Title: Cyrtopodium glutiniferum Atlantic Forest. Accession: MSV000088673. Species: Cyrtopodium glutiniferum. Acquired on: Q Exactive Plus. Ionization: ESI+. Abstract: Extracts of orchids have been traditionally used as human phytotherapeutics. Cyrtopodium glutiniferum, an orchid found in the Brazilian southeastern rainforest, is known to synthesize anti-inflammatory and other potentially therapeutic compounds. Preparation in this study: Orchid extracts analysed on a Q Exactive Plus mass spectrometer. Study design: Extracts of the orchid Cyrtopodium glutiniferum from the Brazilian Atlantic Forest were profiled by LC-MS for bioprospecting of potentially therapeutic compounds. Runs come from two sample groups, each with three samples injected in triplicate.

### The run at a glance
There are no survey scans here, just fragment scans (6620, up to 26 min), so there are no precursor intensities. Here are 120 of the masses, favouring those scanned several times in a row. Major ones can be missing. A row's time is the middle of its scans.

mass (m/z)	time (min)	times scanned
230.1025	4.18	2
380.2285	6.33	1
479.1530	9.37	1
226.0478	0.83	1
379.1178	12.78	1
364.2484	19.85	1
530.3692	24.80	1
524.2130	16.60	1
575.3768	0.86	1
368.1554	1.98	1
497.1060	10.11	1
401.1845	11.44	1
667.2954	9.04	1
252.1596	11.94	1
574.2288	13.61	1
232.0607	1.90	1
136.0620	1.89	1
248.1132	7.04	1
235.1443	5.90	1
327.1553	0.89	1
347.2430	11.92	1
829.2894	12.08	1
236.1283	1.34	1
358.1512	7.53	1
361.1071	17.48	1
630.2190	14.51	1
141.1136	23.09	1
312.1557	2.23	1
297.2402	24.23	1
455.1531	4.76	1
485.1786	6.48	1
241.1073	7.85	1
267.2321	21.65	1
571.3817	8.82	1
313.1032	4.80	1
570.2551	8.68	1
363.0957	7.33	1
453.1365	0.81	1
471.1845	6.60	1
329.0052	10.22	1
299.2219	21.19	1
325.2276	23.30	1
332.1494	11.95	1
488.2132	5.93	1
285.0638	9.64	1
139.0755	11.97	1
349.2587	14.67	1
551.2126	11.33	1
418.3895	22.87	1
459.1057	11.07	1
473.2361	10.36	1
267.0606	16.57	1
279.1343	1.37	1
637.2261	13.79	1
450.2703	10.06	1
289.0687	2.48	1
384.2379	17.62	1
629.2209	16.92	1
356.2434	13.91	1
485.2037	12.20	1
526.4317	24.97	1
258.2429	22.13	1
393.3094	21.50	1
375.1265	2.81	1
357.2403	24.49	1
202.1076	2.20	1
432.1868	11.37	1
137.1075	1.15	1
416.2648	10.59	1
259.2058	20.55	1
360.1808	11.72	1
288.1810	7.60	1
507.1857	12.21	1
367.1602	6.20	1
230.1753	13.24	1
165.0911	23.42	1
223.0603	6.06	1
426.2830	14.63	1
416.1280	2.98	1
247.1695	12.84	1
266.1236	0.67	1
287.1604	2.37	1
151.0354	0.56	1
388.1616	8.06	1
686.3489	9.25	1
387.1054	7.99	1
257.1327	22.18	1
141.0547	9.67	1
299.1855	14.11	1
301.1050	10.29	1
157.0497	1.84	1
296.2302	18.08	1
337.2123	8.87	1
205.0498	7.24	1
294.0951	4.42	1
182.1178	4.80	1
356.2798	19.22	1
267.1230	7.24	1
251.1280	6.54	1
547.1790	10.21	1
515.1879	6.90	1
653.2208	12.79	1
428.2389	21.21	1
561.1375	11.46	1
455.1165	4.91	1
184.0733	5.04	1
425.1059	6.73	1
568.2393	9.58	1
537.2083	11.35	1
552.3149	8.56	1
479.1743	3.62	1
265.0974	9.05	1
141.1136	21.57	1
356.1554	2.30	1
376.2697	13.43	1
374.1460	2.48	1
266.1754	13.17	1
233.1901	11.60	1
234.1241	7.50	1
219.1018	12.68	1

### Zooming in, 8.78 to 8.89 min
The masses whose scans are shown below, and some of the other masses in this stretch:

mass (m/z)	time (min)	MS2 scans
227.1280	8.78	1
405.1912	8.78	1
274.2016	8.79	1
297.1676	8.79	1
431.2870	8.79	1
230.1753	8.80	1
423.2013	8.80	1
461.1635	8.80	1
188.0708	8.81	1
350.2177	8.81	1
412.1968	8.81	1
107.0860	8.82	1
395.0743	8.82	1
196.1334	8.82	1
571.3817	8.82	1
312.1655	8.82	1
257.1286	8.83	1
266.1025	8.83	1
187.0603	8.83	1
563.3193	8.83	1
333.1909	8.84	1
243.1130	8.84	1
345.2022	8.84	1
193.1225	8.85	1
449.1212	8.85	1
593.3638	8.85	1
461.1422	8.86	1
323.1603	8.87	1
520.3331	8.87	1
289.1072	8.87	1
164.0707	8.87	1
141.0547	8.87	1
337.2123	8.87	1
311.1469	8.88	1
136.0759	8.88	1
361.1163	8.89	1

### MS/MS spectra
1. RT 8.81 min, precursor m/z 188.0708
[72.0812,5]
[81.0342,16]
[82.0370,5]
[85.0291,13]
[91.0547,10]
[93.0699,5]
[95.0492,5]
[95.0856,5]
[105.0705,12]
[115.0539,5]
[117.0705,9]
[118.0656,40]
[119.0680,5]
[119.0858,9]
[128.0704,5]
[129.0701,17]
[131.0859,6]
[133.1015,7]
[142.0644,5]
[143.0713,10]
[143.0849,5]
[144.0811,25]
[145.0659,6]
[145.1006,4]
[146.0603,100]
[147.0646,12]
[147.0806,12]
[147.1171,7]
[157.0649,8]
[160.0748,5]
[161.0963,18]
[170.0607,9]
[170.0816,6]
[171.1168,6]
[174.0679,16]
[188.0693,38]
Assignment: Ion formula C11H10NO2+; adduct and structure open.
Fragment ions: 188.0693 precursor | 170.0607 C11H8NO+ (loss of H2O) | 146.0603 C9H8NO+ (loss of C2H2O) | 145.0659 C10H9O+ (loss of HNCO) | 144.0811 C10H10N+ (loss of CO2) | 129.0701 C10H9+ (loss of CHNO2) | 118.0656 C8H8N+ (loss of C3H2O2) | 117.0705 C9H9+ (loss of C2HNO2) | 115.0539 C9H7+ (loss of C2H3NO2) | 105.0705 C8H9+ (loss of C3HNO2) | 95.0492 C6H7O+ (loss of C5H3NO) | 91.0547 C7H7+ (loss of C4H3NO2) | 85.0291 C4H5O2+ | 81.0342 C5H5O+

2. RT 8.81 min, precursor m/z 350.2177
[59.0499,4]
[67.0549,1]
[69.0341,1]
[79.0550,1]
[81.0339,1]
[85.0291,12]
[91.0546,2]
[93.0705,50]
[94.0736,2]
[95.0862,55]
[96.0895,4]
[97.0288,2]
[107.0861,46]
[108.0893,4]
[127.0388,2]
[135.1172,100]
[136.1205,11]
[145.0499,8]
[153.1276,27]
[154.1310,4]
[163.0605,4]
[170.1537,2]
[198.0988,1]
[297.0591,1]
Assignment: Likely formula C16H28O7 ([M+NH4]+, ion C16H32NO7+). Class: Prenol lipids.
Possible structures for C16H28O7 [M+NH4]+ (probability): CC(C)C1(OC2OC(CO)C(O)C(O)C2O)CC=C(CO)CC1: 5% | CC(C)=CCC(O)C(C)=CCOC1OC(CO)C(O)C(O)C1O: 5% | something else: 90%
Fragment ions: 163.0605 C6H11O5+ | 153.1276 C10H17O+ | 145.0499 C6H9O4+ | 135.1172 C10H15+ | 107.0861 C8H11+ | 95.0862 C7H11+ | 93.0705 C7H9+ | 85.0291 C4H5O2+ | 59.0499 C3H7O+

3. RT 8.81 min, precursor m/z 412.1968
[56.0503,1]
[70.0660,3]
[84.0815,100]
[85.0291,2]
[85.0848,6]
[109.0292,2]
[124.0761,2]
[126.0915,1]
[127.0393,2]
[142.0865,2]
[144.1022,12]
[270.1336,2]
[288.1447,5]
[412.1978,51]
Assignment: Likely formula C20H29NO8 ([M+H]+, ion C20H30NO8+).
Fragment ions: 412.1978 precursor | 288.1447 C13H22NO6+ | 144.1022 C7H14NO2+ | 84.0815 C5H10N+

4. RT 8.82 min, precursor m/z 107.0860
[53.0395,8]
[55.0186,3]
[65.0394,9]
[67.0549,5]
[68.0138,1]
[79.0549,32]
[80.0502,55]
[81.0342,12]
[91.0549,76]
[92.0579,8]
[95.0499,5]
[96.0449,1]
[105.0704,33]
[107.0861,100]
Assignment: Tentative composition C8H11+.
Fragment ions: 107.0861 precursor | 91.0549 C7H7+ (loss of CH4) | 79.0549 C6H7+ (loss of C2H4) | 67.0549 C5H7+ (loss of C3H4) | 65.0394 C5H5+ (loss of C3H6) | 53.0395 C4H5+ (loss of C4H6)

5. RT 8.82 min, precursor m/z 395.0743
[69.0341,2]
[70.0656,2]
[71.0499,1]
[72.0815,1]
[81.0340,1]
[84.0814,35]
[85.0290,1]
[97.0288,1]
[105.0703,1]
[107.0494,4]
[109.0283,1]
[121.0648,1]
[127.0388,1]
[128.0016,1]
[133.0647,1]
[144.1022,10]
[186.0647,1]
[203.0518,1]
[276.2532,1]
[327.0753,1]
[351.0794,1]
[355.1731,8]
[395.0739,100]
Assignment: Fragments with one fitting formula: 144.1022 C7H14NO2+, 107.0494 C7H7O+, 84.0814 C5H10N+, 70.0656 C4H8N+, 69.0341 C4H5O+. Commonly read as 84.0814 (lysine or pipecolate immonium), though other structures fit.

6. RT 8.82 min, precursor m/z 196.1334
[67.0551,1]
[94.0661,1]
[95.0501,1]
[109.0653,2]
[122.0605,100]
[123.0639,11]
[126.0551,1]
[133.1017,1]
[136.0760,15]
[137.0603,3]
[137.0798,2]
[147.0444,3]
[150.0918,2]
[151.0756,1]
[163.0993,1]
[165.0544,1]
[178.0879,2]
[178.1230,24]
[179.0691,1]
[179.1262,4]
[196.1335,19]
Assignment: Ion formula C11H18NO2+; adduct and structure open.
Fragment ions: 196.1335 precursor | 178.1230 C11H16NO+ (loss of H2O) | 136.0760 C8H10NO+ (loss of C3H8O) | 122.0605 C7H8NO+ (loss of C4H10O)

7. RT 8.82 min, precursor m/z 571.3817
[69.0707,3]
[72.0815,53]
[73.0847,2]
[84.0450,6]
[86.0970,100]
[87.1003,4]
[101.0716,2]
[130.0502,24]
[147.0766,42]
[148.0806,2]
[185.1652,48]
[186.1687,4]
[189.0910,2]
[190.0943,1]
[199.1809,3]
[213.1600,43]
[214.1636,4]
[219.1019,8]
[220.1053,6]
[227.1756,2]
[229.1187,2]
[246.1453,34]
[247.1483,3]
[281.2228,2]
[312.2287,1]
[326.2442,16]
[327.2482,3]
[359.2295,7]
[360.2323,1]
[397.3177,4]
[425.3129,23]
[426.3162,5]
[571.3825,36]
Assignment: Likely formula C27H50N6O7 ([M+H]+, ion C27H51N6O7+). Class: Carboxylic acids and derivatives.
Fragment ions: 571.3825 precursor | 425.3129 C22H41N4O4+ | 359.2295 C16H31N4O5+ | 246.1453 C10H20N3O4+ | 220.1053 C6H14N5O4+ | 219.1019 C13H15O3+ | 213.1600 C11H21N2O2+ | 185.1652 C10H21N2O+ | 147.0766 C5H11N2O3+ | 130.0502 C5H8NO3+ | 86.0970 C5H12N+ | 84.0450 C4H6NO+ | 72.0815 C4H10N+

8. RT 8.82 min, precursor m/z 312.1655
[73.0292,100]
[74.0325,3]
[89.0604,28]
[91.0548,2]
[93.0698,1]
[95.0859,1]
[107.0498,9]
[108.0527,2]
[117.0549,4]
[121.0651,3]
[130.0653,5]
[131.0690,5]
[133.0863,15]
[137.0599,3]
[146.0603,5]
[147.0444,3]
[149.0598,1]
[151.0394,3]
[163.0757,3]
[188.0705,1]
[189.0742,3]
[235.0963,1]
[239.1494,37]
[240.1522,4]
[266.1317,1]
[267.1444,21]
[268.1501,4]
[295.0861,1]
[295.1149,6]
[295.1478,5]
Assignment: Likely formula C12H22O8 ([M+NH4]+, ion C12H26NO8+). Class: Carboxylic acids and derivatives.
Possible structures for C12H22O8 [M+NH4]+ (probability): O=COCCOCCOCCOCCOCCOC=O (in silico): 18% | something else: 82%
Fragment ions: 267.1444 C11H23O7+ (loss of CH3NO) | 239.1494 C10H23O6+ (loss of C2H3NO2) | 133.0863 C6H13O3+ | 117.0549 C5H9O3+ | 107.0498 C7H7O+ | 89.0604 C4H9O2+ | 73.0292 C3H5O2+

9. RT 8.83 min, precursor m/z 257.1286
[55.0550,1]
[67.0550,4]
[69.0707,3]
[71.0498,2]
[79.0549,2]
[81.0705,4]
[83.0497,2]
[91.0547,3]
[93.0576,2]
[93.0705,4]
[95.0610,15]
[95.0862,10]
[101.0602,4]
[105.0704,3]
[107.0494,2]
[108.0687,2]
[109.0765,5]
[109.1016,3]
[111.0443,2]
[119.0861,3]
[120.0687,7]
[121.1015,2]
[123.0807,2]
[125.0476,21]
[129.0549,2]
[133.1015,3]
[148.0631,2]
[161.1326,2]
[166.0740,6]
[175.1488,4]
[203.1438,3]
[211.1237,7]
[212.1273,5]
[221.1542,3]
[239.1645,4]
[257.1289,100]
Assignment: Ion formula C15H17N2O2+; adduct and structure open.
Fragment ions: 257.1289 precursor | 211.1237 C14H15N2+ (loss of CH2O2) | 166.0740 C8H10N2O2+• | 161.1326 C12H17+ (loss of C3N2O2) | 148.0631 C8H8N2O+• | 133.1015 C10H13+ | 125.0476 C6H7NO2+• | 123.0807 C8H11O+ | 121.1015 C9H13+ | 120.0687 C7H8N2+• | 119.0861 C9H11+ | 111.0443 C6H7O2+ | 109.1016 C8H13+ | 109.0765 C6H9N2+ | 107.0494 C7H7O+ | 105.0704 C8H9+ | 101.0602 C5H9O2+ | 95.0862 C7H11+ | 95.0610 C5H7N2+ | 93.0705 C7H9+ | 91.0547 C7H7+ | 83.0497 C5H7O+ | 81.0705 C6H9+ | 79.0549 C6H7+ | 71.0498 C4H7O+ | 69.0707 C5H9+ | 67.0550 C5H7+ | 55.0550 C4H7+

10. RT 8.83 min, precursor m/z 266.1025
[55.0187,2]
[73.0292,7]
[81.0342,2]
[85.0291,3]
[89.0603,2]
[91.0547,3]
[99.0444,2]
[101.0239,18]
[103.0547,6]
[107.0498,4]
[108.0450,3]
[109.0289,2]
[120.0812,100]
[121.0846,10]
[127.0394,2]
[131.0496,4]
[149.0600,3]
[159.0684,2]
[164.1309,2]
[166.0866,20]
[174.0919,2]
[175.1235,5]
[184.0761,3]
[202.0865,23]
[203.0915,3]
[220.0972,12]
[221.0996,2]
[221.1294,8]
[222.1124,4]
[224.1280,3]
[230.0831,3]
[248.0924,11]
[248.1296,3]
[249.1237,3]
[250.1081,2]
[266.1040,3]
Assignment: Likely N-succinyl-phenylalanine, O=C(O)CCC(=O)NC(Cc1ccccc1)C(=O)O (C13H15NO5, [M+H]+). Class: Carboxylic acids and derivatives.
Possible structures for C13H15NO5 [M+H]+ (probability): N-succinyl-phenylalanine, O=C(O)CCC(=O)NC(Cc1ccccc1)C(=O)O: 72% | something else: 28%
Fragment ions: 266.1040 precursor | 248.0924 C13H14NO4+ (loss of H2O) | 220.0972 C12H14NO3+ (loss of CH2O2) | 202.0865 C12H12NO2+ (loss of CH2O2 + H2O) | 166.0866 C9H12NO2+ (piece *NC(Cc1ccccc1)C(=O)O) | 131.0496 C9H7O+ | 120.0812 C8H10N+ phenylalanine immonium | 103.0547 C8H7+ | 101.0239 C4H5O3+ (piece *C(=O)CCC(=O)O) | 73.0292 C3H5O2+

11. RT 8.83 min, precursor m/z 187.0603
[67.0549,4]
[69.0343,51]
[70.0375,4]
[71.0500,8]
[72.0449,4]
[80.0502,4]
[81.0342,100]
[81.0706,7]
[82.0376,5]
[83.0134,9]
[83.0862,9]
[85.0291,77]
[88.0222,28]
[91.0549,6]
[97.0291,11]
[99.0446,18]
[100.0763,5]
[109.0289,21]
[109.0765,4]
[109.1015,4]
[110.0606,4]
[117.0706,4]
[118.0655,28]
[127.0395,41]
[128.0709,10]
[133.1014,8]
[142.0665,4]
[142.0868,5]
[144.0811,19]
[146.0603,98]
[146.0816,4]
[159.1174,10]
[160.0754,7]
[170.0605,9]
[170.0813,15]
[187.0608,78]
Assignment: Ion formula C8H11O5+; adduct and structure open. This scan alone may not settle the call.
Possible structures (probability): CC(=O)OC1C2OCC(O2)C(O)C1O as [M+H-H2O]+: 14% | CC(=O)OC1C(O)C2COC(O2)C1O as [M+H-H2O]+: 11% | CC(=O)OC1C2OCC(O2)C2OC21 as [M+H]+: 3% | something else: 72%
Fragment ions: 187.0608 precursor | 127.0395 C6H7O3+ (loss of C2H4O2) | 109.0289 C6H5O2+ (loss of C2H6O3) | 99.0446 C5H7O2+ (loss of C3H4O3) | 97.0291 C5H5O2+ (loss of C3H6O3) | 91.0549 C7H7+ (loss of CH4O5) | 85.0291 C4H5O2+ | 83.0134 C4H3O2+ | 81.0706 C6H9+ | 81.0342 C5H5O+ | 71.0500 C4H7O+ | 69.0343 C4H5O+ | 67.0549 C5H7+

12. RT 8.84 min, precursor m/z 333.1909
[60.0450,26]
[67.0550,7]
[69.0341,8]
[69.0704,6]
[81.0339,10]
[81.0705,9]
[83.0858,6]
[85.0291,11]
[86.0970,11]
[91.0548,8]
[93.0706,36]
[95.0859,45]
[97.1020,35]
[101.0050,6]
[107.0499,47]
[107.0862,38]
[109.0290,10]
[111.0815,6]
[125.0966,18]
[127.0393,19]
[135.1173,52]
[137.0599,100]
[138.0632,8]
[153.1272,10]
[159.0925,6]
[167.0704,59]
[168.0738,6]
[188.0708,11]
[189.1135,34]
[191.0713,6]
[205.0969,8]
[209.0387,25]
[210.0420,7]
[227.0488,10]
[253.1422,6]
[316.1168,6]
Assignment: Fragments with one fitting formula: 135.1173 C10H15+, 127.0393 C6H7O3+, 125.0966 C8H13O+, 109.0290 C6H5O2+, 107.0862 C8H11+, 107.0499 C7H7O+, 97.1020 C7H13+, 95.0859 C7H11+, 93.0706 C7H9+, 91.0548 C7H7+, 86.0970 C5H12N+, 85.0291 C4H5O2+, 83.0858 C6H11+, 81.0705 C6H9+, 81.0339 C5H5O+, 69.0704 C5H9+, 69.0341 C4H5O+, 60.0450 C2H6NO+.

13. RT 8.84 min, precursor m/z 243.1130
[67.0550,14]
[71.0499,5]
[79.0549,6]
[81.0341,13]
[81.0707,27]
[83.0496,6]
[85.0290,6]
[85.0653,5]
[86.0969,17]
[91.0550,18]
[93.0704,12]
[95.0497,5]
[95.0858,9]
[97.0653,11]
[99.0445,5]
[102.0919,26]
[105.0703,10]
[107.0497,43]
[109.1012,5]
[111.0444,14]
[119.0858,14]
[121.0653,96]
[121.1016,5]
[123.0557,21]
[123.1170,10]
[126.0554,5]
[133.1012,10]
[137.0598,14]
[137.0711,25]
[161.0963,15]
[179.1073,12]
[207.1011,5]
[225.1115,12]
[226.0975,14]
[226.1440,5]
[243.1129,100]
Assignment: Tentative composition C14H15N2O2+.
Fragment ions: 243.1129 precursor | 161.0963 C11H13O+ (loss of C3H2N2O) | 137.0711 C7H9N2O+ | 137.0598 C8H9O2+ | 133.1012 C10H13+ | 126.0554 C6H8NO2+ | 123.0557 C6H7N2O+ | 121.0653 C8H9O+ | 119.0858 C9H11+ | 111.0444 C6H7O2+ | 107.0497 C7H7O+ | 105.0703 C8H9+ | 99.0445 C5H7O2+ | 97.0653 C6H9O+ | 95.0858 C7H11+ | 95.0497 C6H7O+ | 93.0704 C7H9+ | 91.0550 C7H7+ | 85.0653 C5H9O+ | 85.0290 C4H5O2+ | 83.0496 C5H7O+ | 81.0707 C6H9+ | 81.0341 C5H5O+ | 79.0549 C6H7+ | 71.0499 C4H7O+ | 67.0550 C5H7+

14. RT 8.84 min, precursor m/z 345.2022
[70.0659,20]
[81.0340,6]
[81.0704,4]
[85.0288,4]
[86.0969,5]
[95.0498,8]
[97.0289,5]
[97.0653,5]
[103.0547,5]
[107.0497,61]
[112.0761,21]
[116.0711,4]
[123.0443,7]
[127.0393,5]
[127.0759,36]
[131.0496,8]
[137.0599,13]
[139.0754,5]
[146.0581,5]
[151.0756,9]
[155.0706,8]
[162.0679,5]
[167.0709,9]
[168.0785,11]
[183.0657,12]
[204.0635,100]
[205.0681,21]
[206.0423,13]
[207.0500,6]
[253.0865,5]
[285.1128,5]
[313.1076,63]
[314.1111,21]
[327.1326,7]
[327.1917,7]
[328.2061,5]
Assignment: Likely formula C16H28N2O6 ([M+H]+, ion C16H29N2O6+). This scan alone may not settle the call.
Fragment ions: 183.0657 C9H11O4+ | 168.0785 C9H12O3+• | 167.0709 C9H11O3+ | 155.0706 C8H11O3+ | 151.0756 C9H11O2+ | 139.0754 C8H11O2+ | 137.0599 C8H9O2+ | 131.0496 C9H7O+ | 127.0759 C7H11O2+ | 127.0393 C6H7O3+ | 123.0443 C7H7O2+ | 116.0711 C5H10NO2+ | 112.0761 C6H10NO+ | 107.0497 C7H7O+ | 103.0547 C8H7+ | 97.0653 C6H9O+ | 97.0289 C5H5O2+ | 95.0498 C6H7O+ | 86.0969 C5H12N+ | 85.0288 C4H5O2+ | 81.0704 C6H9+ | 81.0340 C5H5O+ | 70.0659 C4H8N+

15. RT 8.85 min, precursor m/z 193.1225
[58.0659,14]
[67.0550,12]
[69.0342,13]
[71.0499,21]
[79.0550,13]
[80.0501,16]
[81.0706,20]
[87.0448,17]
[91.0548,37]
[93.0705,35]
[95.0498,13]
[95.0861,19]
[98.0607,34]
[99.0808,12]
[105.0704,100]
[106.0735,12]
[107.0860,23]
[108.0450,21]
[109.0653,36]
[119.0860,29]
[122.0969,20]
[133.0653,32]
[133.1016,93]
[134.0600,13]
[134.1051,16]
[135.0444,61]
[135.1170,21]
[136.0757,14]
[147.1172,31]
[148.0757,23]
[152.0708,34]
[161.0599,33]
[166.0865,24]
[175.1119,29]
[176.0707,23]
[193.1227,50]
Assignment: Ion formula C12H17O2+; adduct and structure open.
Fragment ions: 193.1227 precursor | 175.1119 C12H15O+ (loss of H2O) | 147.1172 C11H15+ (loss of CH2O2) | 135.1170 C10H15+ (loss of C2H2O2) | 135.0444 C8H7O2+ (loss of C4H10) | 133.1016 C10H13+ (loss of C2H4O2) | 133.0653 C9H9O+ (loss of C3H8O) | 119.0860 C9H11+ (loss of C3H6O2) | 109.0653 C7H9O+ (loss of C5H8O) | 107.0860 C8H11+ (loss of C4H6O2) | 105.0704 C8H9+ (loss of C4H8O2) | 99.0808 C6H11O+ (loss of C6H6O) | 95.0861 C7H11+ (loss of C5H6O2) | 95.0498 C6H7O+ (loss of C6H10O) | 93.0705 C7H9+ | 91.0548 C7H7+ | 87.0448 C4H7O2+ | 81.0706 C6H9+ | 79.0550 C6H7+ | 71.0499 C4H7O+ | 69.0342 C4H5O+ | 67.0550 C5H7+

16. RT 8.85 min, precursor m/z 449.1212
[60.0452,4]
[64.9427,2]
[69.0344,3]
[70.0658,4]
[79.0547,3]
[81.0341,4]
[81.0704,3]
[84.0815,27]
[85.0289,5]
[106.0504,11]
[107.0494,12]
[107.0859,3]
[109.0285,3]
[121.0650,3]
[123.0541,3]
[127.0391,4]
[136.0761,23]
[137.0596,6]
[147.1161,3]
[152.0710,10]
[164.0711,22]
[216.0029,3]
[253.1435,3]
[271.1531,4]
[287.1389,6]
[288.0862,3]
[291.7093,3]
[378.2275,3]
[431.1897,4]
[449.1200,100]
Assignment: Fragments with one fitting formula: 152.0710 C8H10NO2+, 136.0761 C8H10NO+, 127.0391 C6H7O3+, 121.0650 C8H9O+, 109.0285 C6H5O2+, 107.0859 C8H11+, 107.0494 C7H7O+, 106.0504 C3H8NO3+, 85.0289 C4H5O2+, 84.0815 C5H10N+, 81.0704 C6H9+, 81.0341 C5H5O+, 79.0547 C6H7+, 70.0658 C4H8N+. Commonly read as 136.0761 (tyrosine immonium), 84.0815 (lysine or pipecolate immonium), 70.0658 (proline immonium), though other structures fit.

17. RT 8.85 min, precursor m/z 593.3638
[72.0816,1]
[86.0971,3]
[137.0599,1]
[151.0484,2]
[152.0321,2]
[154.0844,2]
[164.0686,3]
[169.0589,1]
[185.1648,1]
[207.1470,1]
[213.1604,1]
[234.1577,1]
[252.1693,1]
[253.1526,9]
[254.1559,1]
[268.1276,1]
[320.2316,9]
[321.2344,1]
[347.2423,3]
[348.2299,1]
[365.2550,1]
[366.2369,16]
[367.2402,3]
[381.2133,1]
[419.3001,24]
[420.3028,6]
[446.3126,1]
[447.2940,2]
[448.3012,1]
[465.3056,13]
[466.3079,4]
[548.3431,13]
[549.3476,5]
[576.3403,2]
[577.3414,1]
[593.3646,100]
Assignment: Elutes with scan 7, and the two masses fit one molecule, C27H50N6O7, as [M+H]+ there and [M+Na]+ here. So this ion is probably C27H50N6NaO7+.
Fragment ions: 593.3646 precursor | 576.3403 C27H47N5NaO7+ (loss of NH3) | 548.3431 C26H47N5NaO6+ (loss of CH3NO) | 447.2940 C19H39N6O6+ | 320.2316 C16H31N3NaO2+ | 252.1693 C11H23N3NaO2+ | 185.1648 C10H21N2O+ | 169.0589 C5H10N2NaO3+ | 164.0686 C7H11NNaO2+ | 154.0844 C6H13NNaO2+ | 152.0321 C5H7NNaO3+ | 151.0484 C5H8N2NaO2+ | 86.0971 C5H12N+ | 72.0816 C4H10N+

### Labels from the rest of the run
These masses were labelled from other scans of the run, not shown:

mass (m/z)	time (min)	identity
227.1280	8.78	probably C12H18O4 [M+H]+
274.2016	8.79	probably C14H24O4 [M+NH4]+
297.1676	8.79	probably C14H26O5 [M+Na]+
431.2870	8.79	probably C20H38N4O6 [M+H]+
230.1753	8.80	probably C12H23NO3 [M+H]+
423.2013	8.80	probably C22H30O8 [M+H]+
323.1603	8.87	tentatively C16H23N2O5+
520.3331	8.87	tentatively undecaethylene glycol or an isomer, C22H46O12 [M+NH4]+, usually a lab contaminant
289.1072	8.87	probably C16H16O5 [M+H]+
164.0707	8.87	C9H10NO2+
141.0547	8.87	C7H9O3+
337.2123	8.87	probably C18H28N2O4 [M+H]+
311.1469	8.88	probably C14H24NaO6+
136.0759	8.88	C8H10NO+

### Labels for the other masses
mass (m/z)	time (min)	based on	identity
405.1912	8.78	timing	probably [M+H-H2O]+ of the molecule that gives 423.2013 (C22H30O8)
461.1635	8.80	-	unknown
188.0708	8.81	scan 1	C11H10NO2+
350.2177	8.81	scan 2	probably C16H28O7 [M+NH4]+
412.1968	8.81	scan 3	probably C20H29NO8 [M+H]+
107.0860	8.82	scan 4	tentatively C8H11+
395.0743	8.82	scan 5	unknown
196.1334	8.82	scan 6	C11H18NO2+
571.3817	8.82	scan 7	probably C27H50N6O7 [M+H]+
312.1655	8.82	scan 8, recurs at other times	probably C12H22O8 [M+NH4]+ (perhaps background, or a peak's tail)
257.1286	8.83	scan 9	C15H17N2O2+
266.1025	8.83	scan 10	likely N-succinyl-phenylalanine, C13H15NO5 [M+H]+
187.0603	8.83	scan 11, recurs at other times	probably C8H11O5+ (perhaps background, or a peak's tail)
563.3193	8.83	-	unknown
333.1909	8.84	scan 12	unknown
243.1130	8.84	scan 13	tentatively C14H15N2O2+
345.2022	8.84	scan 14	probably C16H28N2O6 [M+H]+
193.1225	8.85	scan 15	C12H17O2+
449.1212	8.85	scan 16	unknown
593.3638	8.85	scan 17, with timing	probably [M+Na]+ of the molecule that gives 571.3817 (C27H50N6O7)
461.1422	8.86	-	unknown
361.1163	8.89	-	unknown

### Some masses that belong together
- At 8.80 min, 2 masses probably come from one molecule, C22H30O8: 423.2013 [M+H]+ and 405.1912 [M+H-H2O]+.
- At 8.82 min, 2 masses probably come from one molecule, C27H50N6O7: 571.3817 [M+H]+ and 593.3638 [M+Na]+.